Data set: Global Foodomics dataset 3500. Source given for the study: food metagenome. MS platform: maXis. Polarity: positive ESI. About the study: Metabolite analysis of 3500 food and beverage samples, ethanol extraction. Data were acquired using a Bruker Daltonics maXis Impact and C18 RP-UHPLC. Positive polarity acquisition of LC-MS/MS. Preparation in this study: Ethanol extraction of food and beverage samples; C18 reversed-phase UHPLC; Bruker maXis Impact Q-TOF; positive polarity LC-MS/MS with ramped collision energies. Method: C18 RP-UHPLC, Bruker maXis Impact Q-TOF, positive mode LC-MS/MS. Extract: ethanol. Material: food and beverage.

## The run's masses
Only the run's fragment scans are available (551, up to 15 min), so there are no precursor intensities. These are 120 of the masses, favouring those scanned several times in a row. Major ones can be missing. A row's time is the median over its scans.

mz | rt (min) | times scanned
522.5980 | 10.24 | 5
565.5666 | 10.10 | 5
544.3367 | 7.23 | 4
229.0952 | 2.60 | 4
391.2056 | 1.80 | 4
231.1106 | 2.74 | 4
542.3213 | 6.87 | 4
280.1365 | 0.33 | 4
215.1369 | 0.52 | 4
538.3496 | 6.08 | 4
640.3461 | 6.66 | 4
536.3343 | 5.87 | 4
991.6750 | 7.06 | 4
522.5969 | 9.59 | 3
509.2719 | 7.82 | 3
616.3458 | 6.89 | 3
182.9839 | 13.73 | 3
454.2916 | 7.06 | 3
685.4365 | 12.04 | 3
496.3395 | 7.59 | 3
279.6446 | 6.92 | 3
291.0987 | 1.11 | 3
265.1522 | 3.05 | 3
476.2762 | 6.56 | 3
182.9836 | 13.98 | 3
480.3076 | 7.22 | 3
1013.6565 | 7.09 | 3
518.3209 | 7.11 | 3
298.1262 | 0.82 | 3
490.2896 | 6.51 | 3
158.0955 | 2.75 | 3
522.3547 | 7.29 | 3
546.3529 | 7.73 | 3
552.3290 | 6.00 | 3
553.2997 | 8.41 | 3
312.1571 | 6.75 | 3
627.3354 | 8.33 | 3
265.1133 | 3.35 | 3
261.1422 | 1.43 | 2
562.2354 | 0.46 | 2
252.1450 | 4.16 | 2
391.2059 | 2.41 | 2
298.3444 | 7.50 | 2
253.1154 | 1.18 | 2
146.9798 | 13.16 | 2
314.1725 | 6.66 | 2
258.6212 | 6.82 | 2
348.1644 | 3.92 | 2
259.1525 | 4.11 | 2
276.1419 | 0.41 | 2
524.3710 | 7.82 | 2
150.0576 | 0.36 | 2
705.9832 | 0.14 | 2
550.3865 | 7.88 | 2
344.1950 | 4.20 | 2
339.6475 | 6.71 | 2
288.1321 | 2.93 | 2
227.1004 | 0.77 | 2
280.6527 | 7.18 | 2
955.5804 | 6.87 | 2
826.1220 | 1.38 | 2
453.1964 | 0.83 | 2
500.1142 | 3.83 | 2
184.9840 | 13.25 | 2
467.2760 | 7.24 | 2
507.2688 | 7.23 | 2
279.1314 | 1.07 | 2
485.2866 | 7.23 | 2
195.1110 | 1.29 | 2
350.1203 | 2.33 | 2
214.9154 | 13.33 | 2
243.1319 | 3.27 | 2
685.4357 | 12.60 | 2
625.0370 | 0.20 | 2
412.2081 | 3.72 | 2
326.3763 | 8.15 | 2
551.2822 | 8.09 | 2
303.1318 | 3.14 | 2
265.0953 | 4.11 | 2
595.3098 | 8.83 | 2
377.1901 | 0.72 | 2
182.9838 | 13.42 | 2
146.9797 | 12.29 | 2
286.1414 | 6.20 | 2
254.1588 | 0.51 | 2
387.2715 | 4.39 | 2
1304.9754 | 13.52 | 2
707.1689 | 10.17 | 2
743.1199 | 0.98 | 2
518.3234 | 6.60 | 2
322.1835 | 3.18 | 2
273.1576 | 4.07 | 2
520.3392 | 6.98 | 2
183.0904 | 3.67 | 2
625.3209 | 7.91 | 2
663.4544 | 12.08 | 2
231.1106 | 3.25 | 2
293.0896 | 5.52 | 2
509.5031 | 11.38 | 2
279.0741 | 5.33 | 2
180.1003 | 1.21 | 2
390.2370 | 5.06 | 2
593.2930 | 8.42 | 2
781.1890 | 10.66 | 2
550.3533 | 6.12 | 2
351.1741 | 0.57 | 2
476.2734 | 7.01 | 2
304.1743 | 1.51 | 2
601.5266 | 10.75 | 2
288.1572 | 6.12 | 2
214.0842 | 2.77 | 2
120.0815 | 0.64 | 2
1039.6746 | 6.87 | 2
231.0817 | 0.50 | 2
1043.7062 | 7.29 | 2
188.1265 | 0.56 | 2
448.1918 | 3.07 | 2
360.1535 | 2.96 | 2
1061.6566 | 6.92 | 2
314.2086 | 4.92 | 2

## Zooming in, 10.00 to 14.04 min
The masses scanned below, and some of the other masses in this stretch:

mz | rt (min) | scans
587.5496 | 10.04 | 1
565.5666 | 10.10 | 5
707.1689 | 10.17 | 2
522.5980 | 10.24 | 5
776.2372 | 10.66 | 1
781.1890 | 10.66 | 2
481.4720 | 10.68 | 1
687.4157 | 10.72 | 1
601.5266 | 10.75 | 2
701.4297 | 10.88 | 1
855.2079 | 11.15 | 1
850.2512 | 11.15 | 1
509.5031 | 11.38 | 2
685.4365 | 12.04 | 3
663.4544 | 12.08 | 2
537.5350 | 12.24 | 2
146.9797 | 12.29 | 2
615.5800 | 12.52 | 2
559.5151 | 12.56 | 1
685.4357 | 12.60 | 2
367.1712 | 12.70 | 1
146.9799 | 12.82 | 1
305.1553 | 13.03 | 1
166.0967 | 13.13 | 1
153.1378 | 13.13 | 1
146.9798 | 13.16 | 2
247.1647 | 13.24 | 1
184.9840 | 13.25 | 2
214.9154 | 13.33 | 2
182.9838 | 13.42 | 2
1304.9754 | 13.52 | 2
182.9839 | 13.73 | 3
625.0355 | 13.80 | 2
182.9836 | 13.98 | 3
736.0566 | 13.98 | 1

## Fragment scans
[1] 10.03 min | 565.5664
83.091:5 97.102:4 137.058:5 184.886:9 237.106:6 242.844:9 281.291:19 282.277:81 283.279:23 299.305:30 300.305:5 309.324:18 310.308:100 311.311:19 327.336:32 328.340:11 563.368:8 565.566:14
Tentatively N-[2-(hexadecanoylamino)ethyl]octadecanamide, CCCCCCCCCCCCCCCCCC(=O)NCCNC(=O)CCCCCCCCCCCCCCC or a related isomer (C36H72N2O2, [M+H]+).
Peak assignments: 97.102 C7H13+; 137.058 C8H9O2+; 281.291 C18H37N2+; 282.277 C18H36NO+; 299.305 C18H39N2O+; 309.324 C20H41N2+; 310.308 C20H40NO+; 327.336 C20H43N2O+; 565.566 precursor
Candidates for C36H72N2O2 [M+H]+, with the chance of each: N-[2-(hexadecanoylamino)ethyl]octadecanamide, CCCCCCCCCCCCCCCCCC(=O)NCCNC(=O)CCCCCCCCCCCCCCC (0.42); not listed (0.58)

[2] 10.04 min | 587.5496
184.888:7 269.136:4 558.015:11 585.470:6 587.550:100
Appears at about the same time as scan 1, and together they fit one molecule, C36H72N2O2, as [M+H]+ there and [M+Na]+ here. So this ion is probably C36H72N2NaO2+.

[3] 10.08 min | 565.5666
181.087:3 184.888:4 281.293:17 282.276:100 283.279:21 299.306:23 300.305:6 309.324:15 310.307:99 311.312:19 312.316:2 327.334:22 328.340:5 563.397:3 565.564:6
Tentatively N-[2-(hexadecanoylamino)ethyl]octadecanamide, CCCCCCCCCCCCCCCCCC(=O)NCCNC(=O)CCCCCCCCCCCCCCC or a related isomer (C36H72N2O2, [M+H]+). Likely class: Fatty Acyls.
Peak assignments: 281.293 C18H37N2+; 282.276 C18H36NO+; 299.306 C18H39N2O+; 309.324 C20H41N2+; 310.307 C20H40NO+; 327.334 C20H43N2O+; 565.564 precursor
Candidates for C36H72N2O2 [M+H]+, with the chance of each: N-[2-(hexadecanoylamino)ethyl]octadecanamide, CCCCCCCCCCCCCCCCCC(=O)NCCNC(=O)CCCCCCCCCCCCCCC (0.43); not listed (0.57)

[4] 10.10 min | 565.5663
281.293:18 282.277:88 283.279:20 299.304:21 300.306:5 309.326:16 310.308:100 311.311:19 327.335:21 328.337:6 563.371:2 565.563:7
Tentatively N-[2-(hexadecanoylamino)ethyl]octadecanamide, CCCCCCCCCCCCCCCCCC(=O)NCCNC(=O)CCCCCCCCCCCCCCC or a related isomer (C36H72N2O2, [M+H]+). Likely class: Fatty Acyls.
Peak assignments: 281.293 C18H37N2+; 282.277 C18H36NO+; 299.304 C18H39N2O+; 309.326 C20H41N2+; 310.308 C20H40NO+; 327.335 C20H43N2O+; 565.563 precursor
Candidates for C36H72N2O2 [M+H]+, with the chance of each: N-[2-(hexadecanoylamino)ethyl]octadecanamide, CCCCCCCCCCCCCCCCCC(=O)NCCNC(=O)CCCCCCCCCCCCCCC (0.43); not listed (0.57)

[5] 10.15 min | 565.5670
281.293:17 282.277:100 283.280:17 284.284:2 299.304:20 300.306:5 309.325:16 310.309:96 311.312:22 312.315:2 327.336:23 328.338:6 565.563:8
Tentatively N-[2-(hexadecanoylamino)ethyl]octadecanamide, CCCCCCCCCCCCCCCCCC(=O)NCCNC(=O)CCCCCCCCCCCCCCC or a related isomer (C36H72N2O2, [M+H]+). Likely class: Fatty Acyls.
Peak assignments: 281.293 C18H37N2+; 282.277 C18H36NO+; 299.304 C18H39N2O+; 309.325 C20H41N2+; 310.309 C20H40NO+; 327.336 C20H43N2O+; 565.563 precursor
Candidates for C36H72N2O2 [M+H]+, with the chance of each: N-[2-(hexadecanoylamino)ethyl]octadecanamide, CCCCCCCCCCCCCCCCCC(=O)NCCNC(=O)CCCCCCCCCCCCCCC (0.43); not listed (0.57)

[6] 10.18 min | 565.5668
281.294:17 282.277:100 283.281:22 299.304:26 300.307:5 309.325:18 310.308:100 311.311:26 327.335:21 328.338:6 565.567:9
Tentatively N-[2-(hexadecanoylamino)ethyl]octadecanamide, CCCCCCCCCCCCCCCCCC(=O)NCCNC(=O)CCCCCCCCCCCCCCC or a related isomer (C36H72N2O2, [M+H]+). Likely class: Fatty Acyls.
Peak assignments: 281.294 C18H37N2+; 282.277 C18H36NO+; 299.304 C18H39N2O+; 309.325 C20H41N2+; 310.308 C20H40NO+; 327.335 C20H43N2O+; 565.567 precursor
Candidates for C36H72N2O2 [M+H]+, with the chance of each: N-[2-(hexadecanoylamino)ethyl]octadecanamide, CCCCCCCCCCCCCCCCCC(=O)NCCNC(=O)CCCCCCCCCCCCCCC (0.43); not listed (0.57)

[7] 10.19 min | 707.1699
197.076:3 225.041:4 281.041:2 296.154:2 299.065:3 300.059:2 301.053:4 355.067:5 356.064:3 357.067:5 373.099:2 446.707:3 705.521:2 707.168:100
Reads as siloxane background ion. A better scan would help confirm this.

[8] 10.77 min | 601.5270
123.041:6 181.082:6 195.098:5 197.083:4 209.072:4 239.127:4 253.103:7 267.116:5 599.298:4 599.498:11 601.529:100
Best ion formula, uncertain: C38H69N2O3+. This ion alone may not settle the call.

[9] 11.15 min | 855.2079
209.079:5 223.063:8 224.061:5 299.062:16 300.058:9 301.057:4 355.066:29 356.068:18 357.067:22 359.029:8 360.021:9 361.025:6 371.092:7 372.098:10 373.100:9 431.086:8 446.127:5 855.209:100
Reads as siloxane background ion. A better scan would help confirm this.

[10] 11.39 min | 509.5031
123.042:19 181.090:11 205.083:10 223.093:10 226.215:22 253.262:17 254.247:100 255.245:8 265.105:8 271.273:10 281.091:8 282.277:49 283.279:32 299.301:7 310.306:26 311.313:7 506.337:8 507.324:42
C32H65N2O2+; most likely C32H64N2O2 as [M+H]+. No structure assigned. Likely class: Fatty Acyls. A better scan would help confirm this.
Peak assignments: 226.215 C14H28NO+; 253.262 C16H33N2+; 254.247 C16H32NO+; 255.245 C15H31N2O+; 271.273 C16H35N2O+; 282.277 C18H36NO+
Candidates for C32H64N2O2 [M+H]+, with the chance of each: N-[2-(tetradecanoylamino)ethyl]hexadecanamide, CCCCCCCCCCCCCCCC(=O)NCCNC(=O)CCCCCCCCCCCCC (0.45); not listed (0.55)

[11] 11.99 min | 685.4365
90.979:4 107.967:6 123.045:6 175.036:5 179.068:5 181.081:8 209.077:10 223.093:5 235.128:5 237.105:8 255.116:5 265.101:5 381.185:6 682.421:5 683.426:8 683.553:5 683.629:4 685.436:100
Best ion formula, uncertain: C42H63NaO4P+. This ion alone may not settle the call.

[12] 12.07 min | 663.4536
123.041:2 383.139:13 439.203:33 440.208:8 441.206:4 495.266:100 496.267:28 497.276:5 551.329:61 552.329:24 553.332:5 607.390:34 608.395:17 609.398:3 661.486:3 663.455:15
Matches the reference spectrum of Tris(2,4-di-tert-butylphenyl)phosphate. Formula C42H63O4P, ion [M+H]+, structure CC(C)(C)c1ccc(OP(=O)(Oc2ccc(C(C)(C)C)cc2C(C)(C)C)Oc2ccc(C(C)(C)C)cc2C(C)(C)C)c(C(C)(C)C)c1. No standard was run, so an isomer is possible. (Organic acids and derivatives > Organic phosphoric acids and derivatives).
Peak assignments: 383.139 C22H24O4P+; 439.203 C26H32O4P+; 495.266 C30H40O4P+; 497.276 C30H42O4P+; 551.329 C34H48O4P+; 607.390 C38H56O4P+ loss of C4H8; 663.455 precursor

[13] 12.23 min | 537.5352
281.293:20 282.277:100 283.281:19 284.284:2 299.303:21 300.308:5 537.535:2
Tentatively N-[2-(hexadecanoylamino)ethyl]hexadecanamide, CCCCCCCCCCCCCCCC(=O)NCCNC(=O)CCCCCCCCCCCCCCC or a related isomer (C34H68N2O2, [M+H]+). Likely class: Fatty Acyls.
Peak assignments: 281.293 C18H37N2+; 282.277 C18H36NO+; 299.303 C18H39N2O+; 537.535 precursor

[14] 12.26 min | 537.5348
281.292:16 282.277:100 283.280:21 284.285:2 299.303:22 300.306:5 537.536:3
Tentatively N-[2-(hexadecanoylamino)ethyl]hexadecanamide, CCCCCCCCCCCCCCCC(=O)NCCNC(=O)CCCCCCCCCCCCCCC or a related isomer (C34H68N2O2, [M+H]+). Likely class: Fatty Acyls.
Peak assignments: 281.292 C18H37N2+; 282.277 C18H36NO+; 299.303 C18H39N2O+; 537.536 precursor

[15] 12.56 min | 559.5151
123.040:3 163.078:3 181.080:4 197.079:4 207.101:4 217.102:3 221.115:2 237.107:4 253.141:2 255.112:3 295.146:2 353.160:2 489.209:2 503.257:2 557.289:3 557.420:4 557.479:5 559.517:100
Reads as inorganic or metal-containing ion. A better scan would help confirm this.

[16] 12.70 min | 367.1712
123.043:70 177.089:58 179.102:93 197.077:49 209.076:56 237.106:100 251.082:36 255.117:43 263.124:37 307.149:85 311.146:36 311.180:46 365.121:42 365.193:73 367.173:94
Best ion formula, uncertain: C17H28NaO7+. This spectrum alone may not be enough to confirm it.
Peak assignments: 179.102 C9H16NaO2+; 197.077 C8H14NaO4+; 209.076 C9H14NaO4+; 255.117 C11H20NaO5+; 263.124 C13H20NaO4+; 307.149 C15H24NaO5+ loss of C2H4O2; 311.180 C15H28NaO5+ loss of C2O2; 367.173 precursor

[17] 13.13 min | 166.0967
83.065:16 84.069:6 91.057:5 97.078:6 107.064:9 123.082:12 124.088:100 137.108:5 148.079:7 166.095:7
C8H12N3O+; most likely C8H11N3O as [M+H]+. No structure assigned. Likely class: Organonitrogen compounds. A better scan would help confirm this.
Peak assignments: 124.088 C6H10N3+ loss of C2H2O

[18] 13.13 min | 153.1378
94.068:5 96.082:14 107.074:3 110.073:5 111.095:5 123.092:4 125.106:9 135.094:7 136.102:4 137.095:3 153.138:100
Composition C9H17N2+; not identified further. Likely class: Azepanes. A better scan would help confirm this.
Peak assignments: 96.082 C6H10N+ loss of C3H7N; 123.092 C7H11N2+ loss of C2H6; 125.106 C7H13N2+ loss of C2H4; 153.138 precursor

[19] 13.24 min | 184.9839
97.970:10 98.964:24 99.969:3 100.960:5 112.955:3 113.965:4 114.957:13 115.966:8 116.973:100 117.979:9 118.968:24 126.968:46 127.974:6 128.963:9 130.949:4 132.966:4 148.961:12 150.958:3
Reads as inorganic or metal-containing ion.

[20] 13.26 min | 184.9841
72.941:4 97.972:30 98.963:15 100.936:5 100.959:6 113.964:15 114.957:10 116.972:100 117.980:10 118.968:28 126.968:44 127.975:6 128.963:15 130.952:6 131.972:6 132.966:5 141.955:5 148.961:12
Reads as inorganic or metal-containing ion.

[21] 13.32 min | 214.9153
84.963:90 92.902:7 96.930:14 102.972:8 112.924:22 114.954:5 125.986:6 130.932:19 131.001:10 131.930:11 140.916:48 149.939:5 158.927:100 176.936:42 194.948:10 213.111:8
Reads as inorganic or metal-containing ion.

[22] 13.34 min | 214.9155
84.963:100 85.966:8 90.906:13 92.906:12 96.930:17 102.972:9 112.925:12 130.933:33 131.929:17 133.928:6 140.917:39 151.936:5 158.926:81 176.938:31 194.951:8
Reads as inorganic or metal-containing ion.

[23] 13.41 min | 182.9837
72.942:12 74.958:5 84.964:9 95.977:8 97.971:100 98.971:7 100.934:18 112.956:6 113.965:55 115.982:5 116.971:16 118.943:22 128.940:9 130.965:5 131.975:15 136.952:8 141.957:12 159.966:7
Reads as inorganic or metal-containing ion.

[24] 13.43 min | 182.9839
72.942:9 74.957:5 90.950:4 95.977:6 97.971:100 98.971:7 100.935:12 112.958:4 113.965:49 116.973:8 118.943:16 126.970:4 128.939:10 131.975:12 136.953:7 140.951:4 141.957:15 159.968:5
Reads as inorganic or metal-containing ion.

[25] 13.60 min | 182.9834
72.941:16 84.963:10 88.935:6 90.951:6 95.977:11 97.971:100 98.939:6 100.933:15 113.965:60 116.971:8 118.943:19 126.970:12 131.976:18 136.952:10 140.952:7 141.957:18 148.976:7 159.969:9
Reads as inorganic or metal-containing ion.

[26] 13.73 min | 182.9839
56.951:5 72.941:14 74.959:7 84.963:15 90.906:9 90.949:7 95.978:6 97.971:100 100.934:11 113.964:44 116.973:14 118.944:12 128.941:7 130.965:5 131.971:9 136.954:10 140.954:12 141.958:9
Reads as inorganic or metal-containing ion.

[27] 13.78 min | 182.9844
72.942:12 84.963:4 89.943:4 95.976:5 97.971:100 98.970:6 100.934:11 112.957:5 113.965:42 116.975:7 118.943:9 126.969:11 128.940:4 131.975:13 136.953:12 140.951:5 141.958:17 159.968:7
Reads as inorganic or metal-containing ion.

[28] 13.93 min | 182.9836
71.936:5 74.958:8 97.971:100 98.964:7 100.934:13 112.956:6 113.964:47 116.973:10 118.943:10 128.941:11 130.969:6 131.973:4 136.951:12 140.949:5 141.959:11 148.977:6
Reads as inorganic or metal-containing ion.

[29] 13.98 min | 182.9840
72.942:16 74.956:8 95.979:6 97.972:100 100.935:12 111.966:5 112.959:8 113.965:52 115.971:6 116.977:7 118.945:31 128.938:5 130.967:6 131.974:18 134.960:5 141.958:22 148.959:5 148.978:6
Reads as inorganic or metal-containing ion.

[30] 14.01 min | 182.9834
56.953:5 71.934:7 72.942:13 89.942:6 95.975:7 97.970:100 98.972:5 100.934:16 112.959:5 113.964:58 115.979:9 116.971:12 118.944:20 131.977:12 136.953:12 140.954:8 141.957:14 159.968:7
Reads as inorganic or metal-containing ion.

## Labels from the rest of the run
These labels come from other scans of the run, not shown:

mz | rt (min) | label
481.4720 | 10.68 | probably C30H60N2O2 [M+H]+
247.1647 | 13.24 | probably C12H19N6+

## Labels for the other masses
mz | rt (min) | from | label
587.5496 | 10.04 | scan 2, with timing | probably [M+Na]+ of the molecule that gives 565.5666 (tentatively N-[2-(hexadecanoylamino)ethyl]octadecanamide or an isomer), usually a lab contaminant
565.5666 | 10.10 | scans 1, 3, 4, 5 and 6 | tentatively N-[2-(hexadecanoylamino)ethyl]octadecanamide or an isomer, C36H72N2O2 [M+H]+, usually a lab contaminant
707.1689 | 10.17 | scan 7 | probably a siloxane background ion
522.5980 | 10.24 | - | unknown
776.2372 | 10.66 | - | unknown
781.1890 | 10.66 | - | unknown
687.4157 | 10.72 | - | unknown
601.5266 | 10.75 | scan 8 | tentatively C38H69N2O3+
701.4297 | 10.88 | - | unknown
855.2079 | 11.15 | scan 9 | probably a siloxane background ion
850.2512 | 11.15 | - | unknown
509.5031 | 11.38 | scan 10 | probably C32H64N2O2 [M+H]+
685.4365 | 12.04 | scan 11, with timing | probably [M+Na]+ of the molecule that gives 663.4544 (putatively Tris(2,4-di-tert-butylphenyl)phosphate), usually a lab contaminant
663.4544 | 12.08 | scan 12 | putatively Tris(2,4-di-tert-butylphenyl)phosphate, C42H63O4P [M+H]+, usually a lab contaminant
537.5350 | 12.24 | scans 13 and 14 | tentatively N-[2-(hexadecanoylamino)ethyl]hexadecanamide or an isomer, C34H68N2O2 [M+H]+, usually a lab contaminant
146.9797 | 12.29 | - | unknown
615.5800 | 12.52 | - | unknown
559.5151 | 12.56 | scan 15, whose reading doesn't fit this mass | unknown
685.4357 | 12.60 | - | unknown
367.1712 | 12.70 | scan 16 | tentatively C17H28NaO7+
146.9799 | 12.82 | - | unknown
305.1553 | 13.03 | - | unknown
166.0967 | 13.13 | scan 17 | probably C8H11N3O [M+H]+
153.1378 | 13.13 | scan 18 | probably C9H17N2+
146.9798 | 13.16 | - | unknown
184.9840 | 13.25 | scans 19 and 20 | probably an inorganic or metal-containing ion
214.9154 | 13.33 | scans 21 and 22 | probably an inorganic or metal-containing ion
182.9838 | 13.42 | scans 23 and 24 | probably an inorganic or metal-containing ion
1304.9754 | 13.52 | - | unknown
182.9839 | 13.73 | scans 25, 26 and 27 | probably an inorganic or metal-containing ion
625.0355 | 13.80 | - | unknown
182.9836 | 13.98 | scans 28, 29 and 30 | probably an inorganic or metal-containing ion
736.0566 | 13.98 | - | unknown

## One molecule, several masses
- At 10.10 min, 2 masses probably come from one molecule, tentatively N-[2-(hexadecanoylamino)ethyl]octadecanamide or an isomer (C36H72N2O2), usually a lab contaminant: 565.5666 [M+H]+ and 587.5496 [M+Na]+.
- At 12.08 min, 2 masses probably come from one molecule, putatively Tris(2,4-di-tert-butylphenyl)phosphate (C42H63O4P), usually a lab contaminant: 663.4544 [M+H]+ and 685.4365 [M+Na]+.